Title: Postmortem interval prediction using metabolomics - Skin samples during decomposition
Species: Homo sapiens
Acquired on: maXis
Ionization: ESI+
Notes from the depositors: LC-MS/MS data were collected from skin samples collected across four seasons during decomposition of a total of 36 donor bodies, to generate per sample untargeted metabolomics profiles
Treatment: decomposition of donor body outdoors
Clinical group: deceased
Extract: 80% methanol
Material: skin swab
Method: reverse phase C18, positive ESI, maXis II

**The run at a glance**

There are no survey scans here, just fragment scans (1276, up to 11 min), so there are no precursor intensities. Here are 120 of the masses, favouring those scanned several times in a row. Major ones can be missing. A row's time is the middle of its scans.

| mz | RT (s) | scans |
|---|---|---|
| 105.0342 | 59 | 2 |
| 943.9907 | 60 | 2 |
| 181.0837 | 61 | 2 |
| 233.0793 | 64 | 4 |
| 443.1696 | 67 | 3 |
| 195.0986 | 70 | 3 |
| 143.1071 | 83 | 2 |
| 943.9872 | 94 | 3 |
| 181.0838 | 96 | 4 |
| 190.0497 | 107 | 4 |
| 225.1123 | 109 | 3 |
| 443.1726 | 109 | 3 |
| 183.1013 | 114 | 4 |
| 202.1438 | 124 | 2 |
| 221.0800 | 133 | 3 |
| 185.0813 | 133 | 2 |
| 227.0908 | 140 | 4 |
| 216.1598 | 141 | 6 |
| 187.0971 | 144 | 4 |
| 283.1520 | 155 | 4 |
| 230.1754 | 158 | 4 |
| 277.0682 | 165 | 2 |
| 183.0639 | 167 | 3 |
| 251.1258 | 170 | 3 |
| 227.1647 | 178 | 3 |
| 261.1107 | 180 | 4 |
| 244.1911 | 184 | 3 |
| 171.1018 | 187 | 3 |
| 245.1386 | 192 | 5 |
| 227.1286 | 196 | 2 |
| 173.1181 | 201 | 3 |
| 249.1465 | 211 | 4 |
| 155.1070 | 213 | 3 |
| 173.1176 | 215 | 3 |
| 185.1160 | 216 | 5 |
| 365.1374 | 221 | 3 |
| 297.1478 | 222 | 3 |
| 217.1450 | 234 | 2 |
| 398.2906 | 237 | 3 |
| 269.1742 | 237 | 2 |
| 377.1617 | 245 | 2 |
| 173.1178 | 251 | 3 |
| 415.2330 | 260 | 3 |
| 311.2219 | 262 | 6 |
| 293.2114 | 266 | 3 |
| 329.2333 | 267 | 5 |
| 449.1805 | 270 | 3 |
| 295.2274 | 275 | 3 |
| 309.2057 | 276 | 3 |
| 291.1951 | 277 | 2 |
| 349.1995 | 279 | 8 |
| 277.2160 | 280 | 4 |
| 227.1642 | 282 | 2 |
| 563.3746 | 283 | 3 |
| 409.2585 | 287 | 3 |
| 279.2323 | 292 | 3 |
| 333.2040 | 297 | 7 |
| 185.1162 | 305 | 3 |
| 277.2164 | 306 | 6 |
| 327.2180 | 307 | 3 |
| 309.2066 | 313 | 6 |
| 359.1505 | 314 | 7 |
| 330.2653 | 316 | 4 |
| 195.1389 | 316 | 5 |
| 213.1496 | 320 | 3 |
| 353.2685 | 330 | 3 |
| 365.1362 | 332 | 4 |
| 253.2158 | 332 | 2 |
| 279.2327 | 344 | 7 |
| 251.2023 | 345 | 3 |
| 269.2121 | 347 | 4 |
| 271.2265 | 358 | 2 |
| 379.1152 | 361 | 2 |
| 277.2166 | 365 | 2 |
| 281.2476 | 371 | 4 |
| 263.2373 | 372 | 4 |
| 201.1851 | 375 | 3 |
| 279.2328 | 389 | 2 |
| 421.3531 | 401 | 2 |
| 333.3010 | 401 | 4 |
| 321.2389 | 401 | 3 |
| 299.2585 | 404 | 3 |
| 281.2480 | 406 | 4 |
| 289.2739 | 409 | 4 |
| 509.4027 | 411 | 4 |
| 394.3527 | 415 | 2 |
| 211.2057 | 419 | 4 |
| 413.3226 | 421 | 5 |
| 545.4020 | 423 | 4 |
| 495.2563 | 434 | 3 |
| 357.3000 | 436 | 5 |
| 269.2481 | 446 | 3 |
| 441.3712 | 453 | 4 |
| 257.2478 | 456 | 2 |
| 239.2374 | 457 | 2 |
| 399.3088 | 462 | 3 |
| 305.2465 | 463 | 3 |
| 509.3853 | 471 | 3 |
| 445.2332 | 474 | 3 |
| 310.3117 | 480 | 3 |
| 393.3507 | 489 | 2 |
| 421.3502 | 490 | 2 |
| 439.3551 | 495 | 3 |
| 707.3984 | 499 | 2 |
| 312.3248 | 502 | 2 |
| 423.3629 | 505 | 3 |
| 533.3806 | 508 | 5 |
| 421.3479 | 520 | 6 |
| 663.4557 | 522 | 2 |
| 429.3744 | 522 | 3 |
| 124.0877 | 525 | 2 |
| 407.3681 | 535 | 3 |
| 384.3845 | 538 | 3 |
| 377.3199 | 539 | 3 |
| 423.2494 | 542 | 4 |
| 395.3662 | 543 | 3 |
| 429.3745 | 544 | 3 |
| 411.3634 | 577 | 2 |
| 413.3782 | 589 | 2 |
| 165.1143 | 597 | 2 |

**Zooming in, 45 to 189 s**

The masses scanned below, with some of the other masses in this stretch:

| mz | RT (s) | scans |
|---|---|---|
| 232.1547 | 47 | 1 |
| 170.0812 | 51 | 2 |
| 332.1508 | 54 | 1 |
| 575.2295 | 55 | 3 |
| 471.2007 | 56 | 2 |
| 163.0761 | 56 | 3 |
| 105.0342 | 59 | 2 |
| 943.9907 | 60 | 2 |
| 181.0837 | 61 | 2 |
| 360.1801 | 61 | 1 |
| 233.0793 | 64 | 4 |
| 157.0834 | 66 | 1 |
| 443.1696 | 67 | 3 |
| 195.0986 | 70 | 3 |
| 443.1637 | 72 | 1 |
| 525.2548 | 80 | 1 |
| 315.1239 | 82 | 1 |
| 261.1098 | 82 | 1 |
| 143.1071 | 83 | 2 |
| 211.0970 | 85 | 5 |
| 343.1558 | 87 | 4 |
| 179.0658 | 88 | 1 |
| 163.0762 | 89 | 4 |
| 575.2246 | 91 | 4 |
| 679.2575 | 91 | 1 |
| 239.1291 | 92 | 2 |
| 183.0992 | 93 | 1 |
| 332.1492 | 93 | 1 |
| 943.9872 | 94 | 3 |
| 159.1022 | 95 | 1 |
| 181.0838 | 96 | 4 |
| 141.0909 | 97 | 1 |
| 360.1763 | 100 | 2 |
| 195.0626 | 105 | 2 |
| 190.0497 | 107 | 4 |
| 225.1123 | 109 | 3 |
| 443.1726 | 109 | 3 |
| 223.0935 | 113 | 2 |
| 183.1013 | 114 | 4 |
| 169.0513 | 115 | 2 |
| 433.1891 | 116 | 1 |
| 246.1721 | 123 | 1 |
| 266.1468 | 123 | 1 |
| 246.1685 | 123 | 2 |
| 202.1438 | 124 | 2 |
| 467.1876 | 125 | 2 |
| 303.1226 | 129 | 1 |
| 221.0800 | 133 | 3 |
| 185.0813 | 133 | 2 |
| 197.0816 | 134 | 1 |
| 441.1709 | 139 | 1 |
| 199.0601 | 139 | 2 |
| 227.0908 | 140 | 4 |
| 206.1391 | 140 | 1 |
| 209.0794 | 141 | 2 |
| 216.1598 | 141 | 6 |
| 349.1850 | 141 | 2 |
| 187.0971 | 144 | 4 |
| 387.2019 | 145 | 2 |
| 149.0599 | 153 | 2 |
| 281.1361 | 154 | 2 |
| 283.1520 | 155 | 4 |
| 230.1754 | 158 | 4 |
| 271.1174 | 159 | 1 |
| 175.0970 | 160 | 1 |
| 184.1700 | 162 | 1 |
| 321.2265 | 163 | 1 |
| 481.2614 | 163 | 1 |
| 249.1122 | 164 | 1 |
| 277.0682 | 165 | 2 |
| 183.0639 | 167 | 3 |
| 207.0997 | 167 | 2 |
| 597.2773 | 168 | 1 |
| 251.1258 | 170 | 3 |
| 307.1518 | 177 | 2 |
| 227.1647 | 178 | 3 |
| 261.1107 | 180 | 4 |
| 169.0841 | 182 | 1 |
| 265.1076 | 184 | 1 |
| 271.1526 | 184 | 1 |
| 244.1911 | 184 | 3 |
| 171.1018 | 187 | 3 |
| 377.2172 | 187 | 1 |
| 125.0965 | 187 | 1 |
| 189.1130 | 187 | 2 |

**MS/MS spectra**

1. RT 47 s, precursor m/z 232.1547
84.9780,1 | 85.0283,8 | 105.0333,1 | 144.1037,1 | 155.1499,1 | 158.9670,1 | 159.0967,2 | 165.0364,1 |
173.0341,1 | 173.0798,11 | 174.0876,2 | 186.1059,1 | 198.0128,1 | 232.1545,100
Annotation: Lipid: CAR 4:0 (C11H21NO4, [M+H]+). Branching and the place of the chain on the backbone are not determined.
Peak formulas, by exact mass:
  232.1545 C11H22NO4+ (precursor)
  173.0798 C8H13O4+
  144.1037 C7H14NO2+
  105.0333 C7H5O+
  85.0283 C4H5O2+

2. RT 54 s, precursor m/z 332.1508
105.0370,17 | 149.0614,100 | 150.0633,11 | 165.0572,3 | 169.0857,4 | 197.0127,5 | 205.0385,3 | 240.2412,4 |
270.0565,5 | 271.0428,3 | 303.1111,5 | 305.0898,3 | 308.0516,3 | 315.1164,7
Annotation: The ion is C18H22NO5+. A better scan would help confirm this.
Peak formulas, by exact mass:
  149.0614 C9H9O2+

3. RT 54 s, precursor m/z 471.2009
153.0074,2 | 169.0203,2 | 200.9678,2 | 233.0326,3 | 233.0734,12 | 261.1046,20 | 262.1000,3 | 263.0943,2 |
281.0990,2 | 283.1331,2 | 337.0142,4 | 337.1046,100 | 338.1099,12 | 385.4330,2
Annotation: C24H32NaO8+; most likely C24H32O8 as [M+Na]+. No structure assigned. A better scan would help confirm this.
Peak formulas, by exact mass:
  337.1046 C18H18NaO5+

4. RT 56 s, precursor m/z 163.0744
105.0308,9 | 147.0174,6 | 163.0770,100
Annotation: The ion is C10H11O2+. A better scan would help confirm this.

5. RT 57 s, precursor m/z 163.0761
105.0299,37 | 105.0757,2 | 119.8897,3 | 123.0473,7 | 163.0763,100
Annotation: Ion formula probably C10H11O2+. Possibly formed in the source.

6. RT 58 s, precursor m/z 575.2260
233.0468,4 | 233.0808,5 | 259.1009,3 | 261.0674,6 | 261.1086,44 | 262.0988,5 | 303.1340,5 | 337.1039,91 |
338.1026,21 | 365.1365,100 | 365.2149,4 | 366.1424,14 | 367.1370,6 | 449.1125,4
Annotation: C31H36NaO9+; most likely C31H36O9 as [M+Na]+. No structure assigned.
Peak formulas, by exact mass:
  303.1340 C19H20NaO2+
  261.1086 C13H18NaO4+
  233.0468 C12H9O5+

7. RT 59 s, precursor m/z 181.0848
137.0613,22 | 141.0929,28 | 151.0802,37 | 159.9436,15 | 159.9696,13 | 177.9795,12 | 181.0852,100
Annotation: Ion formula probably C10H13O3+. A better scan would help confirm this.

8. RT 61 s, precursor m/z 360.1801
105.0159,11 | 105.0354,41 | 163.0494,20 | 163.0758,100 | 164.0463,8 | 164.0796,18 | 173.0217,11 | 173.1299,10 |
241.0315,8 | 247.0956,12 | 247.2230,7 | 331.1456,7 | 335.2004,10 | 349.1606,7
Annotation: Likely Di(propylene glycol) dibenzoate, CC(COCC(C)OC(=O)c1ccccc1)OC(=O)c1ccccc1 or a close isomer (C20H22O5, [M+NH4]+). Class: Benzene and substituted derivatives. A better scan would help confirm this.
Peak formulas, by exact mass:
  247.0956 C14H15O4+
  163.0758 C10H11O2+
Candidates for C20H22O5 [M+NH4]+, with the chance of each:
  Di(propylene glycol) dibenzoate, CC(COCC(C)OC(=O)c1ccccc1)OC(=O)c1ccccc1, p=0.46
  2-(2-benzoyloxypropoxy)propyl benzoate, CC(COC(=O)c1ccccc1)OCC(C)OC(=O)c1ccccc1, p=0.19
  2-(1-benzoyloxypropan-2-yloxy)propyl benzoate, CC(COC(=O)c1ccccc1)OC(C)COC(=O)c1ccccc1, p=0.09
  3-(3-benzoyloxypropoxy)propyl benzoate, O=C(OCCCOCCCOC(=O)c1ccccc1)c1ccccc1, p=0.08
  other, p=0.18

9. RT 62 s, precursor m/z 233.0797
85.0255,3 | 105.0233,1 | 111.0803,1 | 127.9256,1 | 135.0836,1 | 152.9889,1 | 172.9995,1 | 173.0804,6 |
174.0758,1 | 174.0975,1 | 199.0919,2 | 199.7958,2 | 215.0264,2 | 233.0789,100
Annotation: Ion formula probably C11H14NaO4+. Another ion of the same compound would help confirm this.

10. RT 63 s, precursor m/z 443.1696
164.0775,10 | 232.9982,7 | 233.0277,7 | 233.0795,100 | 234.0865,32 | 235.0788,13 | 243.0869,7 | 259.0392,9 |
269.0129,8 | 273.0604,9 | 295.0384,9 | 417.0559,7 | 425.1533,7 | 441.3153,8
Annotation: Ion formula probably C22H28NaO8+. A better scan would help confirm this.
Peak formulas, by exact mass:
  425.1533 C22H26NaO7+
  243.0869 C11H15O6+

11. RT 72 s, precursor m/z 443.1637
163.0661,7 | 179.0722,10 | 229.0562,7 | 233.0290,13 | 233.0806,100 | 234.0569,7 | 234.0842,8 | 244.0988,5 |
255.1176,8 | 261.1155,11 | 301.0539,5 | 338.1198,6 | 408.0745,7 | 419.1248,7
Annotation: Ion formula probably C22H28NaO8+. A better scan would help confirm this.
Peak formulas, by exact mass:
  179.0722 C10H11O3+
Candidates for C11H14O4 [2M+Na]+, with the chance of each:
  Methylxanthoxylin, COc1cc(OC)c(C(C)=O)c(O)c1C, p=0.19
  other, p=0.81

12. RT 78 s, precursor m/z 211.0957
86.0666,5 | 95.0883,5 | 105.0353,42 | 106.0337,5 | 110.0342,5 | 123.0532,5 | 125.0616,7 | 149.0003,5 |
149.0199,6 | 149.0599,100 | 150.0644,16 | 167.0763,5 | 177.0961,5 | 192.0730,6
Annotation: Likely 2-(2-Hydroxyethoxy)ethyl benzoate, O=C(OCCOCCO)c1ccccc1 (C11H14O4, [M+H]+). Class: Benzene and substituted derivatives. A better scan would help confirm this.
Peak formulas, by exact mass:
  149.0599 C9H9O2+ (piece *CCOC(=O)c1ccccc1)
  125.0616 C7H9O2+
  105.0353 C7H5O+ benzoyl
Candidates for C11H14O4 [M+H]+, with the chance of each:
  2-(2-Hydroxyethoxy)ethyl benzoate, O=C(OCCOCCO)c1ccccc1, p=0.76
  other, p=0.24

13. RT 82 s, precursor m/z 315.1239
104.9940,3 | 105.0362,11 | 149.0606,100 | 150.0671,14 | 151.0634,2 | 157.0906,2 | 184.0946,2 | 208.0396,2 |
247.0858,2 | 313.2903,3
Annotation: Likely Diethylene glycol dibenzoate, O=C(OCCOCCOC(=O)c1ccccc1)c1ccccc1 (C18H18O5, [M+H]+).
Peak formulas, by exact mass:
  149.0606 C9H9O2+ (piece *CCOC(=O)c1ccccc1)
Candidates for C18H18O5 [M+H]+, with the chance of each:
  Diethylene glycol dibenzoate, O=C(OCCOCCOC(=O)c1ccccc1)c1ccccc1, p=0.88
  other, p=0.12

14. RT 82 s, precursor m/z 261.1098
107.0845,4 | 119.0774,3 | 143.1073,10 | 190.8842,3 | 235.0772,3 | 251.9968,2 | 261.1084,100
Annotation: C13H18NaO4+; most likely C13H18O4 as [M+Na]+. No structure assigned. Class: Benzene and substituted derivatives. Another ion of the same compound would help confirm this.
Peak formulas, by exact mass:
  261.1084 C13H18NaO4+ (precursor)
  143.1073 C8H15O2+

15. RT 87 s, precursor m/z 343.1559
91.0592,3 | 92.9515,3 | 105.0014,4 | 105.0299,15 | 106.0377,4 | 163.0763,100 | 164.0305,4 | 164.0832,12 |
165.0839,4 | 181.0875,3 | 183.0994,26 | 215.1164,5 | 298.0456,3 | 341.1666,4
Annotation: [M+H]+ of C20H22O5; best candidate, uncertain: Di(propylene glycol) dibenzoate, CC(COCC(C)OC(=O)c1ccccc1)OC(=O)c1ccccc1. Class: Benzene and substituted derivatives.
Peak formulas, by exact mass:
  163.0763 C10H11O2+
Candidates for C20H22O5 [M+H]+, with the chance of each:
  Di(propylene glycol) dibenzoate, CC(COCC(C)OC(=O)c1ccccc1)OC(=O)c1ccccc1, p=0.56
  2-(2-benzoyloxypropoxy)propyl benzoate, CC(COC(=O)c1ccccc1)OCC(C)OC(=O)c1ccccc1, p=0.20
  3-(3-benzoyloxypropoxy)propyl benzoate, O=C(OCCCOCCCOC(=O)c1ccccc1)c1ccccc1, p=0.06
  2-(1-benzoyloxypropan-2-yloxy)propyl benzoate, CC(COC(=O)c1ccccc1)OC(C)COC(=O)c1ccccc1, p=0.06
  other, p=0.12

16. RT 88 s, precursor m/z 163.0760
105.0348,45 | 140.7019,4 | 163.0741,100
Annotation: The ion is C10H11O2+. A better scan would help confirm this.
Peak formulas, by exact mass:
  163.0741 C10H11O2+ (precursor)
  105.0348 C7H5O+
Candidates, with the chance of each:
  Allyl benzoate, C=CCOC(=O)c1ccccc1 as [M+H]+, p=0.34
  Benzoylacetone, CC(=O)CC(=O)c1ccccc1 as [M+H]+, p=0.10
  3-hydroxypropyl benzoate, O=C(OCCCO)c1ccccc1 as [M+H-H2O]+, p=0.05
  other, p=0.51

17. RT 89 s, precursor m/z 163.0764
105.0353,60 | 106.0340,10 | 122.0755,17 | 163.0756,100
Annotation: The ion is C10H11O2+. A better scan would help confirm this.
Peak formulas, by exact mass:
  163.0756 C10H11O2+ (precursor)
  105.0353 C7H5O+
Candidates, with the chance of each:
  Allyl benzoate, C=CCOC(=O)c1ccccc1 as [M+H]+, p=0.30
  Benzoylacetone, CC(=O)CC(=O)c1ccccc1 as [M+H]+, p=0.09
  3-hydroxypropyl benzoate, O=C(OCCCO)c1ccccc1 as [M+H-H2O]+, p=0.05
  other, p=0.56

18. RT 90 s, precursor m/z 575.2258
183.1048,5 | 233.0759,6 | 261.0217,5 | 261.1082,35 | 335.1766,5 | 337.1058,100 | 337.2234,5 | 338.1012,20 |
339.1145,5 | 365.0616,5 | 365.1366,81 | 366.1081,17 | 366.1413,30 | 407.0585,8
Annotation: C31H36NaO9+; most likely C31H36O9 as [M+Na]+. No structure assigned.
Peak formulas, by exact mass:
  365.0616 C18H14NaO7+
  261.1082 C13H18NaO4+

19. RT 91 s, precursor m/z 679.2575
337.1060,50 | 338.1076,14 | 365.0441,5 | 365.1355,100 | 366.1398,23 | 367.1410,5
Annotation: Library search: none. Tentative formulas, best first: C33H43O15+, score 0.48.

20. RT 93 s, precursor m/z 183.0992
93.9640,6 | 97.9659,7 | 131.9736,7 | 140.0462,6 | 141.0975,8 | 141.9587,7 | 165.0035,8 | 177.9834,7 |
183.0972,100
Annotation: Likely inorganic or metal-containing ion. A better scan would help confirm this.

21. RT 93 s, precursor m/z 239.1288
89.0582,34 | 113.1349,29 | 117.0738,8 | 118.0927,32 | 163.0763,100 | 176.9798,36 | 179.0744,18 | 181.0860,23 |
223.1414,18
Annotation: C13H19O4+; most likely C13H18O4 as [M+H]+. No structure assigned. Class: Benzene and substituted derivatives. A better scan would help confirm this.
Peak formulas, by exact mass:
  181.0860 C10H13O3+
  163.0763 C10H11O2+
  89.0582 C4H9O2+
Candidates for C13H18O4 [M+H]+, with the chance of each:
  1-(2-hydroxypropoxy)propan-2-yl benzoate, CC(O)COCC(C)OC(=O)c1ccccc1, p=0.17
  1-(1-hydroxypropan-2-yloxy)propan-2-yl benzoate, CC(CO)OCC(C)OC(=O)c1ccccc1, p=0.08
  2-(2-hydroxypropoxy)propyl benzoate, CC(O)COC(C)COC(=O)c1ccccc1, p=0.08
  3-(3-hydroxypropoxy)propyl benzoate, O=C(OCCCOCCCO)c1ccccc1, p=0.05
  2-(1-hydroxypropan-2-yloxy)propyl benzoate, CC(CO)OC(C)COC(=O)c1ccccc1, p=0.04
  other, p=0.58

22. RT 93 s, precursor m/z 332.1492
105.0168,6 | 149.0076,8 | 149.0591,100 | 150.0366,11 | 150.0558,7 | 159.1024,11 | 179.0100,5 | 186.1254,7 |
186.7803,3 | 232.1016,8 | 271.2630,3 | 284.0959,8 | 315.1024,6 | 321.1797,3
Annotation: C18H22NO5+; most likely C18H18O5 as [M+NH4]+. No structure assigned. A better scan would help confirm this.
Peak formulas, by exact mass:
  159.1024 C8H15O3+
  150.0558 C8H8NO2+
  149.0591 C9H9O2+
  105.0168 C3H5O4+
Candidates for C18H18O5 [M+NH4]+, with the chance of each:
  Diethylene glycol dibenzoate, O=C(OCCOCCOC(=O)c1ccccc1)c1ccccc1, p=0.32
  other, p=0.68

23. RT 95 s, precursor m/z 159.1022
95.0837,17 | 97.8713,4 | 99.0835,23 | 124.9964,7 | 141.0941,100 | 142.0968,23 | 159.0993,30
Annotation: Ion formula probably C8H15O3+. A better scan would help confirm this.

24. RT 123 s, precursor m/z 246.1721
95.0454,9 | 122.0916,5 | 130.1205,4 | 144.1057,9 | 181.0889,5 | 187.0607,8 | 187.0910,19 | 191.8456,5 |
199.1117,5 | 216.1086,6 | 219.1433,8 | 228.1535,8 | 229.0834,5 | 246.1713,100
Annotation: Ion formula probably C12H24NO4+. A better scan would help confirm this.

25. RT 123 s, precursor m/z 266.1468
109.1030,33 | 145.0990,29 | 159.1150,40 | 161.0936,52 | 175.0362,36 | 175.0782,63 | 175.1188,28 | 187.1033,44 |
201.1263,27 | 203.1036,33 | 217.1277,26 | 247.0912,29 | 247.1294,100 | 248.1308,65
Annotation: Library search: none. Formula: undetermined. By mass alone: 109.1030 C8H13+.

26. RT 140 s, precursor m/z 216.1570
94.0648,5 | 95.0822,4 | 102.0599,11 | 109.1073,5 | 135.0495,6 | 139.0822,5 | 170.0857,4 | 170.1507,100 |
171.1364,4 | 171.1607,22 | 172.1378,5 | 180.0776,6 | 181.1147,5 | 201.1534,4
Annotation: The ion is C11H22NO3+. A better scan would help confirm this.

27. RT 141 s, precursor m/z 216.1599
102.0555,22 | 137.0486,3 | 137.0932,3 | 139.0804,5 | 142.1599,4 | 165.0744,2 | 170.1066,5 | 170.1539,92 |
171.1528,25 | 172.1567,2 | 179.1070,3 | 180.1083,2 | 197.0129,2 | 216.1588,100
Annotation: C11H22NO3+; most likely C11H21NO3 as [M+H]+. No structure assigned. Class: Carboxylic acids and derivatives.
Peak formulas, by exact mass:
  216.1588 C11H22NO3+ (precursor)
  170.1539 C10H20NO+
  142.1599 C9H20N+
  102.0555 C4H8NO2+

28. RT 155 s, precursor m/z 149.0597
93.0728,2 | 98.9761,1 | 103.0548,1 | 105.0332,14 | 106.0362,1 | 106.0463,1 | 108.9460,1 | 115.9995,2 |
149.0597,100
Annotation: [M+H]+ of C9H8O2; best candidate, uncertain: Cinnamic acid, O=C(O)C=Cc1ccccc1.
Peak formulas, by exact mass:
  149.0597 C9H9O2+ (precursor)
  105.0332 C7H5O+
  103.0548 C8H7+
Candidates for C9H8O2 [M+H]+, with the chance of each:
  Cinnamic acid, O=C(O)C=Cc1ccccc1, p=0.61
  Vinyl benzoate, C=COC(=O)c1ccccc1, p=0.08
  other, p=0.31

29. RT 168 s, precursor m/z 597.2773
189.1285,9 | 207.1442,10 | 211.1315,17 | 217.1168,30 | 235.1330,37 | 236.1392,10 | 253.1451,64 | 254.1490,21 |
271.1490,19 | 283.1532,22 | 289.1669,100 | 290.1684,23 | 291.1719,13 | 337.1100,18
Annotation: C26H45O15+; most likely C26H44O15 as [M+H]+. No structure assigned.
Peak formulas, by exact mass:
  337.1100 C13H21O10+
  289.1669 C14H25O6+
  283.1532 C15H23O5+
  271.1490 C21H19+
  253.1451 C14H21O4+
  235.1330 C14H19O3+
  211.1315 C12H19O3+
  189.1285 C13H17O+

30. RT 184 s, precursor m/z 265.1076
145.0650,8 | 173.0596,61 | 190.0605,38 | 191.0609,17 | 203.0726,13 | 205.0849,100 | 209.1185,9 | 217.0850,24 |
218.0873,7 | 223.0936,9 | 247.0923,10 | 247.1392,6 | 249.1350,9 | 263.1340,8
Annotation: The ion is C14H17O5+.
Peak formulas, by exact mass:
  217.0850 C13H13O3+
  209.1185 C12H17O3+
  205.0849 C12H13O3+
  203.0726 C12H11O3+
  173.0596 C11H9O2+
  145.0650 C10H9O+
Candidates for C14H16O5 [M+H]+, with the chance of each:
  COC(=O)C=CC=Cc1cc(OC)c(O)c(OC)c1, p=0.13
  other, p=0.87

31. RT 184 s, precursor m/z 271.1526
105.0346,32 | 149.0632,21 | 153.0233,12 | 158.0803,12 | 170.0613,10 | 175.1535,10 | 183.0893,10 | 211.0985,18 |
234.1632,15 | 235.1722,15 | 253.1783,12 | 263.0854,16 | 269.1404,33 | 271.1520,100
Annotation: Ion formula probably C12H24NaO5+. Another ion of the same compound would help confirm this.

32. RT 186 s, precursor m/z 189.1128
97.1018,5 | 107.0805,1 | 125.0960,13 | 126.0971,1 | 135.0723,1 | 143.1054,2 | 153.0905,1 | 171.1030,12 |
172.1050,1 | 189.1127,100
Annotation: [M+H]+, C9H16O4, O=C(O)CCCCCCCC(=O)O, Azelaic acid [level 2] In shorthand, FA 9:1;O2.
Peak formulas, by exact mass:
  189.1127 C9H17O4+ (precursor)
  171.1030 C9H15O3+
  153.0905 C9H13O2+
  143.1054 C8H15O2+
  125.0960 C8H13O+
  97.1018 C7H13+

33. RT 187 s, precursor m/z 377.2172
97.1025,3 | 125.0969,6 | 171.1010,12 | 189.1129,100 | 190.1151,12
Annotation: Appears at about the same time as scan 32, and the two masses fit one molecule, C9H16O4, as [M+H]+ there and [2M+H]+ here. So this ion is probably C18H33O8+.
Peak formulas, by exact mass:
  189.1129 C9H17O4+
  171.1010 C9H15O3+
  125.0969 C8H13O+

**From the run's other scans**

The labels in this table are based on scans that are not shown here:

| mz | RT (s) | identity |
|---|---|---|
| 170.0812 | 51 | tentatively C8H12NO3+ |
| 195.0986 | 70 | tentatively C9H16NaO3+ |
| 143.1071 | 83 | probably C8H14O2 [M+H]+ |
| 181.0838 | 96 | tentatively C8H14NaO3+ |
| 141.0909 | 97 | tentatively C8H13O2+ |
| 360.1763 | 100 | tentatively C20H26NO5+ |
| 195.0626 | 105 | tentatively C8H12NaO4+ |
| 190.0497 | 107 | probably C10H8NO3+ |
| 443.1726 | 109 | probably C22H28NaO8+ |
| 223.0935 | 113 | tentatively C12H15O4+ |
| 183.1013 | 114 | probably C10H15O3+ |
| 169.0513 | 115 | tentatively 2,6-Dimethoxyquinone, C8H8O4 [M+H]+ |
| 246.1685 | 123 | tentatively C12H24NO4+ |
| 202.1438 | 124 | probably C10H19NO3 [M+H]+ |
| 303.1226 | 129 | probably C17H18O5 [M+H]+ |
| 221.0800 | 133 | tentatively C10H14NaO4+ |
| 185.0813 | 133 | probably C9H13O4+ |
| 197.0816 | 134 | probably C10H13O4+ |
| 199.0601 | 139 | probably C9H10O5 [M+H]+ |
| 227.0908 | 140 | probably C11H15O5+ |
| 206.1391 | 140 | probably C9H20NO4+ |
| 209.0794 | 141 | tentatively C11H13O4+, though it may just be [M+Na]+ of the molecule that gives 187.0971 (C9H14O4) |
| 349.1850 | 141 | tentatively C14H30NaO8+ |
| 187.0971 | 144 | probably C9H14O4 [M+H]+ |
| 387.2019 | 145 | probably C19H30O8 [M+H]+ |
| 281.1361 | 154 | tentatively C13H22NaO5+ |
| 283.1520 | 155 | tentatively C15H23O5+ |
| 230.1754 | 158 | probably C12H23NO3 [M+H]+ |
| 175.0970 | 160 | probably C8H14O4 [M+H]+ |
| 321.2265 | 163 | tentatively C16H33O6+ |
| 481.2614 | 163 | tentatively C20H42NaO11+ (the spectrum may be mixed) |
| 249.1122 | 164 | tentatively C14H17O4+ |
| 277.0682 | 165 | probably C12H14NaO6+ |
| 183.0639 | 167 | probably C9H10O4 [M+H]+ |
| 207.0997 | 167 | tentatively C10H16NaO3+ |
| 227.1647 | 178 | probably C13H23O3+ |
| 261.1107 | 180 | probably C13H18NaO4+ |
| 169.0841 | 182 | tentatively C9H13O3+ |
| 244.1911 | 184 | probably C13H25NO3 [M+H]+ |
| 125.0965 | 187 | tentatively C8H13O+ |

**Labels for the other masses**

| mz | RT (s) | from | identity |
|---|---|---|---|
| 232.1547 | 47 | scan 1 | CAR 4:0, C11H21NO4 [M+H]+ |
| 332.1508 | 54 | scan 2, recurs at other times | probably C18H22NO5+ (perhaps background, or a peak's tail) |
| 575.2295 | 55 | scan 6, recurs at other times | probably C31H36O9 [M+Na]+ (perhaps background, or a peak's tail) |
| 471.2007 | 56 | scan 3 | probably C24H32O8 [M+Na]+ |
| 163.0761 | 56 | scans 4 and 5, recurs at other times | probably C10H11O2+ (perhaps background, or a peak's tail) |
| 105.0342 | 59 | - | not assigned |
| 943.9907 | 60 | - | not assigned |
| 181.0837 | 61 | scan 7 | tentatively C10H13O3+ |
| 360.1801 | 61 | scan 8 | likely Di(propylene glycol) dibenzoate or an isomer, C20H22O5 [M+NH4]+, usually a lab contaminant |
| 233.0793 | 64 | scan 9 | tentatively C11H14NaO4+ |
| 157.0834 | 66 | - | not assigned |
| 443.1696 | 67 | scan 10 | tentatively C22H28NaO8+ |
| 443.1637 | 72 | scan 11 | tentatively C22H28NaO8+ |
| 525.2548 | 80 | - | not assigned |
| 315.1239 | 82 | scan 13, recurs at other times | likely Diethylene glycol dibenzoate, C18H18O5 [M+H]+, usually a lab contaminant (perhaps background, or a peak's tail) |
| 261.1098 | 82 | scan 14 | probably C13H18O4 [M+Na]+ |
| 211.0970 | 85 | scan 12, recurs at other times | likely 2-(2-Hydroxyethoxy)ethyl benzoate, C11H14O4 [M+H]+, usually a lab contaminant (perhaps background, or a peak's tail) |
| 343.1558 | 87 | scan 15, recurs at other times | tentatively Di(propylene glycol) dibenzoate, C20H22O5 [M+H]+, usually a lab contaminant (perhaps background, or a peak's tail) |
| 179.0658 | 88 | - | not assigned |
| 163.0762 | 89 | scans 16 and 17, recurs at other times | probably C10H11O2+ (perhaps background, or a peak's tail) |
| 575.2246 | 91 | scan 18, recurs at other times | probably C31H36O9 [M+Na]+ (perhaps background, or a peak's tail) |
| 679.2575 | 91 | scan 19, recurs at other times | not assigned (perhaps background, or a peak's tail) |
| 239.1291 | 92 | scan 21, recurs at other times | probably C13H18O4 [M+H]+ (perhaps background, or a peak's tail) |
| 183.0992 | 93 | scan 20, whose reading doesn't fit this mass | not assigned |
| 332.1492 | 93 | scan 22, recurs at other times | probably C18H18O5 [M+NH4]+ (perhaps background, or a peak's tail) |
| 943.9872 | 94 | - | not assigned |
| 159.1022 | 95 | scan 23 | tentatively C8H15O3+ |
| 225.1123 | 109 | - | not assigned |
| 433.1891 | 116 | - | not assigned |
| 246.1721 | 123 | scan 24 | tentatively C12H24NO4+ |
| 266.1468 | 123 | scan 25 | not assigned |
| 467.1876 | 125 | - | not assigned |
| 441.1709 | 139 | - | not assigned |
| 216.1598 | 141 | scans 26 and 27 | probably C11H21NO3 [M+H]+ |
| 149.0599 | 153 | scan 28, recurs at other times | tentatively Cinnamic acid, C9H8O2 [M+H]+ (perhaps background, or a peak's tail) |
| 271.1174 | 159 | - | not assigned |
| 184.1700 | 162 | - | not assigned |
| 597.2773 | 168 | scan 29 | probably C26H44O15 [M+H]+ |
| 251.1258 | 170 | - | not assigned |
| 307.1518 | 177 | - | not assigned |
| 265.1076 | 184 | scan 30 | C14H17O5+ |
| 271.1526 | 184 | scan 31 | tentatively C12H24NaO5+ |
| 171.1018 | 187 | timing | probably [M+H-H2O]+ of the molecule that gives 189.1130 (putatively Azelaic acid) |
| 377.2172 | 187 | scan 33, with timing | probably [2M+H]+ of the molecule that gives 189.1130 (putatively Azelaic acid) |
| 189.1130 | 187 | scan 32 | putatively Azelaic acid, C9H16O4 [M+H]+ |

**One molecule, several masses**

- At 187 s, 3 masses probably come from one molecule, putatively Azelaic acid (C9H16O4): 189.1130 [M+H]+, 171.1018 [M+H-H2O]+ and 377.2172 [2M+H]+.